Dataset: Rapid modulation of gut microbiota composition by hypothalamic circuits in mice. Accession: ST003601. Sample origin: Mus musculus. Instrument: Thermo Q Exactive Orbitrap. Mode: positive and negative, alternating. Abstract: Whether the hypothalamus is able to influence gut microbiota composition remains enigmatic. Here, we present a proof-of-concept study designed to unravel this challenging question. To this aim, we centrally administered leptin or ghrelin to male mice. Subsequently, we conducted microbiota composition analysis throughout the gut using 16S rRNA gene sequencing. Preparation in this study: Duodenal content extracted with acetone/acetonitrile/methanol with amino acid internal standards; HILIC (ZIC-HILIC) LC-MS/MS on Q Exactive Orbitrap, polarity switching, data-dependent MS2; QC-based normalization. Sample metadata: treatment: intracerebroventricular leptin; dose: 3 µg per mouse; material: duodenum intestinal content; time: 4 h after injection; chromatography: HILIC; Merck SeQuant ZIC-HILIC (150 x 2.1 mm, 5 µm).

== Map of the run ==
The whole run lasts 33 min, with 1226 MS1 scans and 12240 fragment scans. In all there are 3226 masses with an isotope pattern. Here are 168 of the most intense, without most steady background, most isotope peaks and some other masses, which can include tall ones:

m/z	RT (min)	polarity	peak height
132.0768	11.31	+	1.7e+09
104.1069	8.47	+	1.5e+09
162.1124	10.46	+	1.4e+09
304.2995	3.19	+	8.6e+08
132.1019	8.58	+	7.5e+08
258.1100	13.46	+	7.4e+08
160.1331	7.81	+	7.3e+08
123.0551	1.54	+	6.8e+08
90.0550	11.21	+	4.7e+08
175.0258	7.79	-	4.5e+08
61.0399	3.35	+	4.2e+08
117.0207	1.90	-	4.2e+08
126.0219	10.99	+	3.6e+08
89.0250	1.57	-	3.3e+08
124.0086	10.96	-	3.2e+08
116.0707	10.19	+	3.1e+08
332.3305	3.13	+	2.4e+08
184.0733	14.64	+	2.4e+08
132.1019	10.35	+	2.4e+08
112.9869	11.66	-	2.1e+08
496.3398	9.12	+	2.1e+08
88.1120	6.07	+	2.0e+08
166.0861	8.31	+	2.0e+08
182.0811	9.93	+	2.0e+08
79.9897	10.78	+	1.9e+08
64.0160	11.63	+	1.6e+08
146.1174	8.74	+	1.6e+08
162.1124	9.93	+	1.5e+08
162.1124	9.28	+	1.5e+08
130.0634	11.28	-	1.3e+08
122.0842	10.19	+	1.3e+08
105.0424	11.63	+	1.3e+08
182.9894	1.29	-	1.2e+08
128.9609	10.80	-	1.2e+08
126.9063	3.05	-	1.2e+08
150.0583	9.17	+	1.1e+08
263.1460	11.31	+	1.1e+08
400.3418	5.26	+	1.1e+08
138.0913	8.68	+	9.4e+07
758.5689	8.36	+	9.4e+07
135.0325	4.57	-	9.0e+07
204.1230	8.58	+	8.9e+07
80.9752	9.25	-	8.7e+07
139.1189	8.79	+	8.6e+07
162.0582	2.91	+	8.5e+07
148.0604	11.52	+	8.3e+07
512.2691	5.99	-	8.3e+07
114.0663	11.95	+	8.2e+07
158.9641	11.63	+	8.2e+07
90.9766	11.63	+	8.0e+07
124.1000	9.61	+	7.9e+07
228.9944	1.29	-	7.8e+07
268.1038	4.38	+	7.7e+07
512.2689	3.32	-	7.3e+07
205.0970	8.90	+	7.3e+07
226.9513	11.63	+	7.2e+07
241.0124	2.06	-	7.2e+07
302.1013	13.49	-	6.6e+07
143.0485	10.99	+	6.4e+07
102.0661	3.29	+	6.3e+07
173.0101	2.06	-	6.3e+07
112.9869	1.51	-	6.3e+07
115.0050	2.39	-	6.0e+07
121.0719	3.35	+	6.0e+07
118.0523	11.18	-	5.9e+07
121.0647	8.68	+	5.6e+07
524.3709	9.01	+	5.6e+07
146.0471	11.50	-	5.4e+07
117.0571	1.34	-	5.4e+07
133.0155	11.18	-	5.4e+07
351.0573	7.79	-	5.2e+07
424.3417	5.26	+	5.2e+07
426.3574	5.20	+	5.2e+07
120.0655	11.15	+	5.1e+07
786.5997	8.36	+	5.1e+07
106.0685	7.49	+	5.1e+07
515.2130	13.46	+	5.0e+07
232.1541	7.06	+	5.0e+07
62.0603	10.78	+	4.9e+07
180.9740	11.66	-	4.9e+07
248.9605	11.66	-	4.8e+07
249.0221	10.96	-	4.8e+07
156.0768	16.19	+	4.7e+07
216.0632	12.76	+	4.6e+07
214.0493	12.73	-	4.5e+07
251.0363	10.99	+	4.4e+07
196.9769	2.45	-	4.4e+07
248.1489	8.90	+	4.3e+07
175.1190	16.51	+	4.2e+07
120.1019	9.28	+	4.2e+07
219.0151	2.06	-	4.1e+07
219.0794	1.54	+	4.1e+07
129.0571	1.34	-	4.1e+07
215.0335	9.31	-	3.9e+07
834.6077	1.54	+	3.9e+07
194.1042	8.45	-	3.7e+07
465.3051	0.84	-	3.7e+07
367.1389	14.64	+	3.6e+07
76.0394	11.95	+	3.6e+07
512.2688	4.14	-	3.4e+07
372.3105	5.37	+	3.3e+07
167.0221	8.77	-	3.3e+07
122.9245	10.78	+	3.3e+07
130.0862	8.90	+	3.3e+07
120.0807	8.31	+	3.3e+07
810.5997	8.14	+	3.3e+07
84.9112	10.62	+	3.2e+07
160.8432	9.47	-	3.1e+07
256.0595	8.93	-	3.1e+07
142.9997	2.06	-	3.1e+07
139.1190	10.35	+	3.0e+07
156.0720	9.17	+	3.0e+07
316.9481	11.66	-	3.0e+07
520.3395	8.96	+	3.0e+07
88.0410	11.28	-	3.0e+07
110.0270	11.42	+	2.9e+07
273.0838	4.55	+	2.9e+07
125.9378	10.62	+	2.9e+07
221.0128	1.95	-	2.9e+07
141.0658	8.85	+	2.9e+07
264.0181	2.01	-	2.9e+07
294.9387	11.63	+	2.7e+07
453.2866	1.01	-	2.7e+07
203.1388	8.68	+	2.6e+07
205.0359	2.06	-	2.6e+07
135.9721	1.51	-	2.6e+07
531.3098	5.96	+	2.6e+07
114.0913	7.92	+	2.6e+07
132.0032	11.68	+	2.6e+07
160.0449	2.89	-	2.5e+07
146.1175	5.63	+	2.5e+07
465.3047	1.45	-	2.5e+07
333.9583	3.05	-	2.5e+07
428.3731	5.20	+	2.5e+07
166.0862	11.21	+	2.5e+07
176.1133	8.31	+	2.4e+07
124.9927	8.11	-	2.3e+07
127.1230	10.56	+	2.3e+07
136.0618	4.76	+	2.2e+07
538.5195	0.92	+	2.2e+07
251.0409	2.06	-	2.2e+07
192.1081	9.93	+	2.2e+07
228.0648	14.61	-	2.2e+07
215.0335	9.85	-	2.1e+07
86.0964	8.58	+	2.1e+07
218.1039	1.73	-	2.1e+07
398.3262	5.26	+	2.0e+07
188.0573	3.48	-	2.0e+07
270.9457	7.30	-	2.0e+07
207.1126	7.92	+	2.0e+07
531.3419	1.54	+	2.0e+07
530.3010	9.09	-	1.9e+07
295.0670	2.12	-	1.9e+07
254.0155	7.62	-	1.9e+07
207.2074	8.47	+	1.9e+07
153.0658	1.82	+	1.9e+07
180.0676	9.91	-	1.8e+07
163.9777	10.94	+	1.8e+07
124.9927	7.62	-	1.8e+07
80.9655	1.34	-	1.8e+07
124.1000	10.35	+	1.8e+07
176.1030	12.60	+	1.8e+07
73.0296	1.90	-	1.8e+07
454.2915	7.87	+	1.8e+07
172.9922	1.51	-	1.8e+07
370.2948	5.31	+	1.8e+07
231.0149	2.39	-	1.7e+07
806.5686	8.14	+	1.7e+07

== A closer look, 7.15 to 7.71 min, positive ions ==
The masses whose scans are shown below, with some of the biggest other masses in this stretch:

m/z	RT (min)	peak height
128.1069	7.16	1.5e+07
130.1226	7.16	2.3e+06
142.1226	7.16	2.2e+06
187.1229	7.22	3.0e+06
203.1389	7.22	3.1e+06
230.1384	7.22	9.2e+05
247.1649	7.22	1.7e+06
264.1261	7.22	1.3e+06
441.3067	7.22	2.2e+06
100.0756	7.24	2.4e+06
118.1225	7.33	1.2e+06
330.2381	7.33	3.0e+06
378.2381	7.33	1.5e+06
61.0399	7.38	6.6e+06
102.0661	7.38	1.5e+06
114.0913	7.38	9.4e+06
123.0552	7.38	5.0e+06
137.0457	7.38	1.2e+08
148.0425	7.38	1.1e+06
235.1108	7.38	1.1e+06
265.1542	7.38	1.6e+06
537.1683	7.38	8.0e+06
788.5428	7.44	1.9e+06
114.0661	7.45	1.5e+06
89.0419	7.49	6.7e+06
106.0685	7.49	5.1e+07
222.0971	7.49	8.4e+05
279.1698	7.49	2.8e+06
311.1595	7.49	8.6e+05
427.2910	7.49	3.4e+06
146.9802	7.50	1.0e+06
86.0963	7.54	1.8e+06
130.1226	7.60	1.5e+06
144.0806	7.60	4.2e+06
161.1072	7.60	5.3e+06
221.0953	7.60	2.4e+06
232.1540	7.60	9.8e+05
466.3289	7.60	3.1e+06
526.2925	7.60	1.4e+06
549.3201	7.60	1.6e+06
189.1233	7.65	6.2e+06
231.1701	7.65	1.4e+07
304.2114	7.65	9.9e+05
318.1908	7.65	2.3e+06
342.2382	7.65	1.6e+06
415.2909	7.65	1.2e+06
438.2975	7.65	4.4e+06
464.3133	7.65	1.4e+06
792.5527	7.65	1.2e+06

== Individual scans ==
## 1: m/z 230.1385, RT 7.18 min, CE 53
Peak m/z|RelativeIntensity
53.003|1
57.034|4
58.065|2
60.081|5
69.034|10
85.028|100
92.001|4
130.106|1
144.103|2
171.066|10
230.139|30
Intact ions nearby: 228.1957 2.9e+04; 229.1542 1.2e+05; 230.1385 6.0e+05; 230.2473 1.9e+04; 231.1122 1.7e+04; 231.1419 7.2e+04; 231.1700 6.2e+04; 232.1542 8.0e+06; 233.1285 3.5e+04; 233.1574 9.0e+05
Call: CAR 4:1, C11H19NO4, [M+H]+; acylcarnitine by its class-specific fragments.
Fragment ions:
- 230.139 C11H20NO4+ (precursor)
- 171.066 C8H11O4+ (loss of C3H9N)
- 85.028 C4H5O2+ (loss of C7H15NO2)
- 69.034 C4H5O+ (loss of C7H15NO3)
- 60.081 C3H10N+ (loss of C8H10O4)
- 57.034 C3H5O+ (loss of C8H15NO3)

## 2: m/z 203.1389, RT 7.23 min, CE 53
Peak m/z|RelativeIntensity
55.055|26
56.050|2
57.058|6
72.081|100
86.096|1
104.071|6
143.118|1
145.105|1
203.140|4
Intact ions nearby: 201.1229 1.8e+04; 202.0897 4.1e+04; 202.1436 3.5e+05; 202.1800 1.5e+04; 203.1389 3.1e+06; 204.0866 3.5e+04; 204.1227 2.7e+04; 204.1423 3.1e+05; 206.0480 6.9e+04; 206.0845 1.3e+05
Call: Ion C9H19N2O3+, likely [M+H]+ of C9H18N2O3; structure open. Likely class: Carboxylic acids and derivatives.
Fragment ions:
- 203.140 C9H19N2O3+ (precursor)
- 104.071 C4H10NO2+ (loss of C5H9NO)
- 72.081 C4H10N+ (loss of C5H9NO3)
- 55.055 C4H7+ (loss of C5H12N2O3)

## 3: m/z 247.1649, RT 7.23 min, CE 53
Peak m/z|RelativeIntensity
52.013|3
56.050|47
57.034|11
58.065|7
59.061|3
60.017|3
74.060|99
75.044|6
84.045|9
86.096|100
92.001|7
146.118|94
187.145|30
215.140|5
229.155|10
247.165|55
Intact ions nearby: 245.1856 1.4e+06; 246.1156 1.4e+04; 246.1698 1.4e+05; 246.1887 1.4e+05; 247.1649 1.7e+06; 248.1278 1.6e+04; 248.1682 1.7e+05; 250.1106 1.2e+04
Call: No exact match. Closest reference: Thr-Ile, CCC(C)C(NC(=O)C(N)C(C)O)C(=O)O ([M+H]+ 233.1496), shifted by +14.0157 (+CH2). Formula C11H22N2O4, [M+H]+. Likely change: one more CH2 (methylated form or homolog). The link is tentative.
Fragment ions:
- 247.165 C11H23N2O4+ (precursor)
- 229.155 C11H21N2O3+ (loss of H2O)
- 187.145 C9H19N2O2+ (loss of C2H4O2)
- 146.118 C7H16NO2+ (loss of C4H7NO2)
- 86.096 C5H12N+ (loss of C6H11NO4)
- 84.045 C4H6NO+ (loss of C7H17NO3)
- 74.060 C3H8NO+ (loss of C8H15NO3)
- 58.065 C3H8N+ (loss of C8H15NO4)
- 57.034 C3H5O+ (loss of C8H18N2O3)
- 56.050 C3H6N+ (loss of C8H17NO4)

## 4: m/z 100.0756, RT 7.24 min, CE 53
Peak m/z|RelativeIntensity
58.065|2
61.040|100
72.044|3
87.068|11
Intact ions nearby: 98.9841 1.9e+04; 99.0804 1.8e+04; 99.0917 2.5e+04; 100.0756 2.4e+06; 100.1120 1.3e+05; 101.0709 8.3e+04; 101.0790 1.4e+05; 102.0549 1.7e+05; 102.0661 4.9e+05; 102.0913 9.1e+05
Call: Best ion formula, uncertain: C5H10NO+. Some main peaks are unassigned, so the spectrum may be mixed.

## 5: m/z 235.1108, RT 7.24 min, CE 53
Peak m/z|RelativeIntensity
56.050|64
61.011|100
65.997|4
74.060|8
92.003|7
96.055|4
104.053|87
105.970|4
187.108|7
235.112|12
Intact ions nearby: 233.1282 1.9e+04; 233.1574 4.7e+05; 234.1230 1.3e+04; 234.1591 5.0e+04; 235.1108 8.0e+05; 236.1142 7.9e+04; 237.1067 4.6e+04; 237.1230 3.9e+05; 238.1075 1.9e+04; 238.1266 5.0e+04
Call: Ion C9H19N2O3S+, likely [M+H]+ of C9H18N2O3S; structure open. Likely class: Carboxylic acids and derivatives.
Fragment ions:
- 235.112 C9H19N2O3S+ (precursor)
- 187.108 C8H15N2O3+ (loss of CH4S)
- 104.053 C4H10NS+ (loss of C5H9NO3)
- 74.060 C3H8NO+ (loss of C6H11NO2S)
- 61.011 C2H5S+ (loss of C7H14N2O3)
- 56.050 C3H6N+ (loss of C6H13NO3S)

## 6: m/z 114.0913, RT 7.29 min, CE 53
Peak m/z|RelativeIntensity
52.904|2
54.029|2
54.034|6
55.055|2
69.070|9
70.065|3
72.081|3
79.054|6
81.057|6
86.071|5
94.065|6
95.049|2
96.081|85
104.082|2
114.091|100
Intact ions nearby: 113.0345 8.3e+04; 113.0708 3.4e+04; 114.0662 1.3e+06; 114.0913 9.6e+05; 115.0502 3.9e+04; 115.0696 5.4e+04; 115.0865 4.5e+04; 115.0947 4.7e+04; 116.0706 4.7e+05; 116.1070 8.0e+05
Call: Ion C6H12NO+, likely [M+H]+ of C6H11NO; structure open.
Ranked candidates for C6H11NO [M+H]+:
- 2-Acetylpyrrolidine, CC(=O)C1CCCN1: 0.39
- 2-[[(1E)-buta-1,3-dienyl]amino]ethanol, C=CC=CNCCO: 0.04
- something else: 0.57
Fragment ions:
- 114.091 C6H12NO+ (precursor)
- 96.081 C6H10N+ (loss of H2O)
- 79.054 C6H7+ (loss of H2O + NH3)
- 69.070 C5H9+ (loss of CH3NO)
- 54.034 C3H4N+ (loss of C3H8O)

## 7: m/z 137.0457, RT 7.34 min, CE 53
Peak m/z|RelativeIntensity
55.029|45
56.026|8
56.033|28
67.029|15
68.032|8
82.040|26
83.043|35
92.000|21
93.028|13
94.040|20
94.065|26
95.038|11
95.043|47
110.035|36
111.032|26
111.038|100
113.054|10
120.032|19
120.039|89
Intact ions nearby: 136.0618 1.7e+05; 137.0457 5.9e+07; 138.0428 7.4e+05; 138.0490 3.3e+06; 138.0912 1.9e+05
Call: Ion C5H5N4O+, likely [M+H]+ of C5H4N4O; structure open. Some main peaks are unassigned, so the spectrum may be mixed.

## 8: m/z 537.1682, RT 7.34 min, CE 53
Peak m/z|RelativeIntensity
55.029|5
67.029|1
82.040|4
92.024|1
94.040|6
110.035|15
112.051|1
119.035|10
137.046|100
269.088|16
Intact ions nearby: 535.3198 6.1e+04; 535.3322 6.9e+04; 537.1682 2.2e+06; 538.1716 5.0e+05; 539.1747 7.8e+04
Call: Ion formula C20H25N8O10+; adduct and structure open. Likely class: Purine nucleosides.
Fragment ions:
- 269.088 C10H13N4O5+
- 137.046 C5H5N4O+
- 119.035 C5H3N4+
- 110.035 C4H4N3O+
- 94.040 C4H4N3+
- 82.040 C3H4N3+
- 55.029 C2H3N2+

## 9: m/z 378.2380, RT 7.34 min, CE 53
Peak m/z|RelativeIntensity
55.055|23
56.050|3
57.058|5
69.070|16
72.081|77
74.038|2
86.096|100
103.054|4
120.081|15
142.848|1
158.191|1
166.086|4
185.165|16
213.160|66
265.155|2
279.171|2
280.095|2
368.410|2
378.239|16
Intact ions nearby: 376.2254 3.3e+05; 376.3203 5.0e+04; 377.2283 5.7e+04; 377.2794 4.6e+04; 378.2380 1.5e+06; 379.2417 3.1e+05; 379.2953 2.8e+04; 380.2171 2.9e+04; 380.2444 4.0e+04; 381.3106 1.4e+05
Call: Ion C20H32N3O4+, likely [M+H]+ of C20H31N3O4; structure open. Likely class: Polypeptides.
Ranked candidates for C20H31N3O4 [M+H]+:
- Ile-Val-Phe, CCC(C)C(N)C(=O)NC(C(=O)NC(Cc1ccccc1)C(=O)O)C(C)C: 0.44
- Leu-Val-Phe, CC(C)CC(N)C(=O)NC(C(=O)NC(Cc1ccccc1)C(=O)O)C(C)C: 0.04
- Val-Ile-Phe, CCC(C)C(NC(=O)C(N)C(C)C)C(=O)NC(Cc1ccccc1)C(=O)O: 0.03
- something else: 0.49
Fragment ions:
- 378.239 C20H32N3O4+ (precursor)
- 213.160 C11H21N2O2+ (loss of C9H11NO2)
- 185.165 C10H21N2O+ (loss of C10H11NO3)
- 166.086 C9H12NO2+
- 120.081 C8H10N+
- 103.054 C8H7+
- 86.096 C5H12N+
- 72.081 C4H10N+
- 69.070 C5H9+
- 55.055 C4H7+

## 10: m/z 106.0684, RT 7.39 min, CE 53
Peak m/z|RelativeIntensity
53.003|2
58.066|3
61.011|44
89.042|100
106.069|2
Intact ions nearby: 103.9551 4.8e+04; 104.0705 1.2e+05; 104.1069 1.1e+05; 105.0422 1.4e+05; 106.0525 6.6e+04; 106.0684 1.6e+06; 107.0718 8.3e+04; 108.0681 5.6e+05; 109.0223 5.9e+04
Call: Ion formula C4H12NS+; adduct and structure open. Likely class: Thioethers.
Fragment ions:
- 106.069 C4H12NS+ (precursor)
- 89.042 C4H9S+ (loss of NH3)
- 61.011 C2H5S+ (loss of C2H7N)

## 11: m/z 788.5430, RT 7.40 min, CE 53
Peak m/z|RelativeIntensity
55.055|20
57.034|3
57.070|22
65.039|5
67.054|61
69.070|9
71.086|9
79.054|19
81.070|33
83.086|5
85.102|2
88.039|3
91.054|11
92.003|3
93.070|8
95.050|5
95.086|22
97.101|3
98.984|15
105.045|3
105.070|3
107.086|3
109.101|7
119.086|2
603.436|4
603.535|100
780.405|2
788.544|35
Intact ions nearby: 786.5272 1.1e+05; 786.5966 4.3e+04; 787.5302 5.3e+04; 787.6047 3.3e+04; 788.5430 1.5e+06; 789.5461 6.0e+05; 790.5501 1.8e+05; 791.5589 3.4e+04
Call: Fragments are those of a phosphatidylserine. Mass fits PS 36:2, C42H78NO10P, as [M+H]+.
Fragment ions:
- 788.544 C42H79NO10P+ (precursor)
- 603.535 C39H71O4+ (loss of C3H8NO6P)
- 109.101 C8H13+
- 98.984 H4O4P+
- 95.086 C7H11+
- 95.050 C6H7O+
- 93.070 C7H9+
- 91.054 C7H7+
- 83.086 C6H11+
- 81.070 C6H9+
- 79.054 C6H7+
- 71.086 C5H11+
- 69.070 C5H9+
- 67.054 C5H7+
- 65.039 C5H5+
- 57.070 C4H9+
- 55.055 C4H7+

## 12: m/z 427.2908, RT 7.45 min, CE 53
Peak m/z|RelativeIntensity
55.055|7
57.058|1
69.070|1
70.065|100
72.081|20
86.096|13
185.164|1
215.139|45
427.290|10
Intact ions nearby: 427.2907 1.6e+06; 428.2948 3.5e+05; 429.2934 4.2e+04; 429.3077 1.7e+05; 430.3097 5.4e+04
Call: Ion C21H39N4O5+, likely [M+H]+ of C21H38N4O5; structure open. Likely class: Polypeptides.
Ranked candidates for C21H38N4O5 [M+H]+:
- CC(C)CC(NC(=O)C(N)C(C)C)C(=O)N1CCCC1C(=O)NC(C(=O)O)C(C)C: 0.15
- CCC(C)C(NC(=O)C(N)C(C)C)C(=O)N1CCCC1C(=O)NC(C(=O)O)C(C)C (in silico): 0.07
- something else: 0.78
Fragment ions:
- 427.290 C21H39N4O5+ (precursor)
- 215.139 C10H19N2O3+
- 86.096 C5H12N+
- 72.081 C4H10N+
- 70.065 C4H8N+
- 55.055 C4H7+

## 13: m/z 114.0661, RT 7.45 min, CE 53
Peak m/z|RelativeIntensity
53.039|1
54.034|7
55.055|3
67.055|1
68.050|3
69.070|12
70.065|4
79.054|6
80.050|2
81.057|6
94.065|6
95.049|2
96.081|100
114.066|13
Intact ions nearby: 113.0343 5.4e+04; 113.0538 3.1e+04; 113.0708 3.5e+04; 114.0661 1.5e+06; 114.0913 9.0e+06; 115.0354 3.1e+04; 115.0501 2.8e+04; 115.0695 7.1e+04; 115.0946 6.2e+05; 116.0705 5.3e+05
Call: Ion formula C4H8N3O+; adduct and structure open. A better scan would help confirm this. The spectrum may be mixed.

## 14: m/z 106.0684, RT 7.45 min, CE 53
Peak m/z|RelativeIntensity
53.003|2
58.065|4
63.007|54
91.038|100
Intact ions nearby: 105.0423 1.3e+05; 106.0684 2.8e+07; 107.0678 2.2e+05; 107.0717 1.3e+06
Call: Ion formula C4H12NS+; adduct and structure open. A better scan would help confirm this. Some main peaks are unassigned, so the spectrum may be mixed.

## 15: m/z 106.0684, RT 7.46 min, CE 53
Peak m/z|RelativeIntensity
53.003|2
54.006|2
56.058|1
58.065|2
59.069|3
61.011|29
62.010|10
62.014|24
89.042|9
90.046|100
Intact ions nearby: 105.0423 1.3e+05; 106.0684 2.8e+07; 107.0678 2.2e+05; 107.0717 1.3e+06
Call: Ion formula C4H12NS+; adduct and structure open. Some main peaks are unassigned, so the spectrum may be mixed.

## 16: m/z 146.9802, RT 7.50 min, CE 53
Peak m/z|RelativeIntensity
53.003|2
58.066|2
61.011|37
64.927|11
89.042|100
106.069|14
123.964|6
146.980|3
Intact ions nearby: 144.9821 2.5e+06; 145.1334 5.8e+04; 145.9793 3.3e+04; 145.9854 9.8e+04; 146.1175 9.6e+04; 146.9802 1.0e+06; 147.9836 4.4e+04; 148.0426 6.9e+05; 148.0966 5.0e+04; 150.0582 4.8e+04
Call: Likely inorganic or metal-containing ion. A better scan would help confirm this.

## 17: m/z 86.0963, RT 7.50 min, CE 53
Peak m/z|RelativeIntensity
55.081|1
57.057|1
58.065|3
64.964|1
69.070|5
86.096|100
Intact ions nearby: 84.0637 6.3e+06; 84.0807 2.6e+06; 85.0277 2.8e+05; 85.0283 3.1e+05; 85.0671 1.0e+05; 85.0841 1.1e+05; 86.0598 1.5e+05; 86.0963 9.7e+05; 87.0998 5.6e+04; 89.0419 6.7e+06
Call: Elutes with scan 12, whose fragments include this mass, so it may be a piece broken off in the ion source. Without that clue: Ion formula C5H12N+; adduct and structure open. Possibly formed in the source.
Fragment ions:
- 86.096 C5H12N+ (precursor)
- 69.070 C5H9+ (loss of NH3)
- 58.065 C3H8N+ (loss of C2H4)

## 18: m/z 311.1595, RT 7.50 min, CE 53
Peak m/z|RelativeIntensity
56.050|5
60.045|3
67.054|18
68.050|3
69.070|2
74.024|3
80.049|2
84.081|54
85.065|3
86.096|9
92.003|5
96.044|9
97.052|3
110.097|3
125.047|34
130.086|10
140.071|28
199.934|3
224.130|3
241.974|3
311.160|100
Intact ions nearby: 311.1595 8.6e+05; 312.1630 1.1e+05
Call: Ion C15H23N2O5+, likely [M+H]+ of C15H22N2O5; structure open.
Ranked candidates for C15H22N2O5 [M+H]+:
- COc1c(C)n(CCCCC(NC(C)=O)C(=O)O)ccc1=O (in silico): 0.10
- COc1cn(CCCCC(NC(C)=O)C(=O)O)c(C)cc1=O (in silico): 0.03
- something else: 0.87
Fragment ions:
- 311.160 C15H23N2O5+ (precursor)
- 140.071 C7H10NO2+ (loss of C8H13NO3)
- 130.086 C6H12NO2+ (loss of C9H11NO3)
- 125.047 C6H7NO2+•
- 110.097 C7H12N+
- 96.044 C5H6NO+
- 86.096 C5H12N+
- 85.065 C5H9O+
- 84.081 C5H10N+
- 80.049 C5H6N+
- 74.024 C2H4NO2+
- 68.050 C4H6N+
- 67.054 C5H7+
- 60.045 C2H6NO+
- 56.050 C3H6N+

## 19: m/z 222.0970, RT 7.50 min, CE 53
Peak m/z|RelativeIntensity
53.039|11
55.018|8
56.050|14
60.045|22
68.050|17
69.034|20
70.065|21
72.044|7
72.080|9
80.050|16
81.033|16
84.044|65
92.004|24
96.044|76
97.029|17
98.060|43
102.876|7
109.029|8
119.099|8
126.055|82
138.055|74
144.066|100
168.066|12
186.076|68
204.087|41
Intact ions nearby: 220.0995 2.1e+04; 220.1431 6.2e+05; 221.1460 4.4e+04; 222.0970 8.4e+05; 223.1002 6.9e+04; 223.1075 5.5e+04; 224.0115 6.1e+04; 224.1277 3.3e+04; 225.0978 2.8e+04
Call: Ion C8H16NO6+, likely [M+H]+ of C8H15NO6; structure open. Likely class: Organooxygen compounds.
Ranked candidates for C8H15NO6 [M+H]+:
- N-acetylglucosamine, CC(=O)NC1C(O)OC(CO)C(O)C1O: 0.37
- N-Acetyl-D-Mannosamine, CC(=O)NC(C=O)C(O)C(O)C(O)CO: 0.11
- CC(=O)NC(C(=O)C(O)CO)C(O)CO: 0.04
- something else: 0.48
Fragment ions:
- 204.087 C8H14NO5+ (loss of H2O)
- 186.076 C8H12NO4+ (loss of 2 H2O)
- 168.066 C8H10NO3+ (loss of 3 H2O)
- 144.066 C6H10NO3+ (loss of C2H6O3)
- 138.055 C7H8NO2+
- 126.055 C6H8NO2+
- 109.029 C6H5O2+
- 98.060 C5H8NO+ (loss of C3H8O5)
- 97.029 C5H5O2+
- 96.044 C5H6NO+
- 84.044 C4H6NO+ (loss of C4H10O5)
- 81.033 C5H5O+
- 80.050 C5H6N+
- 72.080 C4H10N+ (loss of C4H6O6)
- 72.044 C3H6NO+ (loss of C5H10O5)
- 70.065 C4H8N+ (loss of C4H8O6)
- 69.034 C4H5O+ (loss of C4H11NO5)
- 68.050 C4H6N+ (loss of C4H10O6)
- 60.045 C2H6NO+ (loss of C6H10O5)
- 56.050 C3H6N+ (loss of C5H10O6)
- 55.018 C3H3O+ (loss of C5H13NO5)
- 53.039 C4H5+ (loss of C4H11NO6)

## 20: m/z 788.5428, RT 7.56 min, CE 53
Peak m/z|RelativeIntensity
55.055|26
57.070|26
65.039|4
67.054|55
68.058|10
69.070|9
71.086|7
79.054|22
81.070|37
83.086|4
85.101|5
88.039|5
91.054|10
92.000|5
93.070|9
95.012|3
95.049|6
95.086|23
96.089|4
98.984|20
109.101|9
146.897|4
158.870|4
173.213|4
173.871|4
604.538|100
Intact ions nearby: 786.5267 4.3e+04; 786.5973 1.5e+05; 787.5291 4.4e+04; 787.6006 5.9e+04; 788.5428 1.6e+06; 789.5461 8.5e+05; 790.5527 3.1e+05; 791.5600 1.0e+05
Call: Ion formula C42H79NO10P+; adduct and structure open. Likely class: Glycerophospholipids.
Fragment ions:
- 109.101 C8H13+
- 98.984 H4O4P+
- 95.086 C7H11+
- 95.049 C6H7O+
- 93.070 C7H9+
- 91.054 C7H7+
- 88.039 C3H6NO2+
- 85.101 C6H13+
- 81.070 C6H9+
- 79.054 C6H7+
- 71.086 C5H11+
- 69.070 C5H9+
- 67.054 C5H7+
- 65.039 C5H5+
- 57.070 C4H9+
- 55.055 C4H7+

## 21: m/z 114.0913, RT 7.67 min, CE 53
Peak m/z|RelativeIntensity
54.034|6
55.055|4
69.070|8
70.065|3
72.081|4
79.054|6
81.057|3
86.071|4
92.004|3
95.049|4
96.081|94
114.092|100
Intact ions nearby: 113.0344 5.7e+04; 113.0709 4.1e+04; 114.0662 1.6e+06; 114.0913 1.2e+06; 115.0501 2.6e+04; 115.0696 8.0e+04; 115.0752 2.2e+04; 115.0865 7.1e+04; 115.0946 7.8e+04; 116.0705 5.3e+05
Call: Tentatively Caprolactam, OC1=NCCCCC1 or a related isomer (C6H11NO, [M+H]+). The spectrum may be mixed.
Ranked candidates for C6H11NO [M+H]+:
- Caprolactam, OC1=NCCCCC1: 0.50
- 2-iminocyclohexan-1-ol, N=C1CCCCC1O: 0.11
- Cyclohexanone oxime, ON=C1CCCCC1: 0.08
- 3-iminocyclohexan-1-ol, N=C1CCCC(O)C1: 0.04
- something else: 0.27
Fragment ions:
- 114.092 C6H12NO+ (precursor)
- 96.081 C6H10N+ (loss of H2O)
- 79.054 C6H7+ (loss of H2O + NH3)
- 72.081 C4H10N+ (loss of C2H2O)
- 69.070 C5H9+ (loss of CH3NO)
- 54.034 C3H4N+ (loss of C3H8O)

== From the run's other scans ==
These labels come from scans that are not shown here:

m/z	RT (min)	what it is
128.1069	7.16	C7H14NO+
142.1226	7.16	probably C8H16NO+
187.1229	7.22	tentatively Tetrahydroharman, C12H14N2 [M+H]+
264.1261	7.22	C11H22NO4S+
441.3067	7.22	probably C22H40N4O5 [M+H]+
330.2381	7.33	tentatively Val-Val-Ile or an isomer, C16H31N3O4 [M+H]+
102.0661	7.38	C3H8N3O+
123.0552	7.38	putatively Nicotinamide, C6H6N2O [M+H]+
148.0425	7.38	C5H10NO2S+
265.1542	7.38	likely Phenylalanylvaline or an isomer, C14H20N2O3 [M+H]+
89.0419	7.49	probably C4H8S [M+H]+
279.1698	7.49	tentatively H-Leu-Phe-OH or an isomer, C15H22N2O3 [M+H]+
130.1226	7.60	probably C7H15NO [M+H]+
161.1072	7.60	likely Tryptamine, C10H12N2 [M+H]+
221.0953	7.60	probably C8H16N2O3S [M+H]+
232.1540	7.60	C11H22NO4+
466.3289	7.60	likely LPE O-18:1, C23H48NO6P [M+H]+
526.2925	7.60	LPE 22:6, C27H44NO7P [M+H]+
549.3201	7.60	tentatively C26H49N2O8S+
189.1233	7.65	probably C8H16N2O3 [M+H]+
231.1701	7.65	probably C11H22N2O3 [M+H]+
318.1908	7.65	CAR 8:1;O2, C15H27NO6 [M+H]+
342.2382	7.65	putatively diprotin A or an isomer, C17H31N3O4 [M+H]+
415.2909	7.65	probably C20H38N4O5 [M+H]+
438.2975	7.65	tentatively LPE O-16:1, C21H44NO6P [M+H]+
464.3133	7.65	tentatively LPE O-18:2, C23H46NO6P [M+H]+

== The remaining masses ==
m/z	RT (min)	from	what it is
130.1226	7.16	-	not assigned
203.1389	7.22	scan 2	probably C9H18N2O3 [M+H]+
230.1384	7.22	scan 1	CAR 4:1, C11H19NO4 [M+H]+
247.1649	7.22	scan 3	probably C11H22N2O4 [M+H]+
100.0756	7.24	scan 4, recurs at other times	tentatively C5H10NO+ (the spectrum may be mixed) (perhaps background, or a peak's tail)
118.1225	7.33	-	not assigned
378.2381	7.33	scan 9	probably C20H31N3O4 [M+H]+
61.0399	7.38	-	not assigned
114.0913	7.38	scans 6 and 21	tentatively Caprolactam or an isomer, C6H11NO [M+H]+ (the spectrum may be mixed), usually a lab contaminant
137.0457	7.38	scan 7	probably C5H4N4O [M+H]+ (the spectrum may be mixed)
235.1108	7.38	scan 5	probably C9H18N2O3S [M+H]+
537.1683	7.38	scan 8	C20H25N8O10+
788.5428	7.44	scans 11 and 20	PS 36:2, C42H78NO10P [M+H]+
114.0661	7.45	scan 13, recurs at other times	probably C4H8N3O+ (the spectrum may be mixed) (perhaps background, or a peak's tail)
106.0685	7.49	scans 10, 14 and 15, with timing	probably [M+NH4]+ of the molecule that gives 89.0419 (C4H8S)
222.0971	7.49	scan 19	probably C8H15NO6 [M+H]+
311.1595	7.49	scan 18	probably C15H22N2O5 [M+H]+
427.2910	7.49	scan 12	probably C21H38N4O5 [M+H]+
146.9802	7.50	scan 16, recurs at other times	probably an inorganic or metal-containing ion (perhaps background, or a peak's tail)
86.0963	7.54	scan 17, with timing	C5H12N+, probably an in-source fragment of the molecule that gives 427.2910 (C21H38N4O5)
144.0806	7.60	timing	probably [M+H-NH3]+ of the molecule that gives 161.1072 (likely Tryptamine)
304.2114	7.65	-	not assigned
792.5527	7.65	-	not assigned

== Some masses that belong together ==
- At 7.49 min, 2 masses probably come from one molecule, C21H38N4O5: 427.2910 [M+H]+ and 86.0963 fragment.
- At 7.49 min, 2 masses probably come from one molecule, C4H8S: 89.0419 [M+H]+ and 106.0685 [M+NH4]+.
- At 7.60 min, 2 masses probably come from one molecule, likely Tryptamine (C10H12N2): 161.1072 [M+H]+ and 144.0806 [M+H-NH3]+.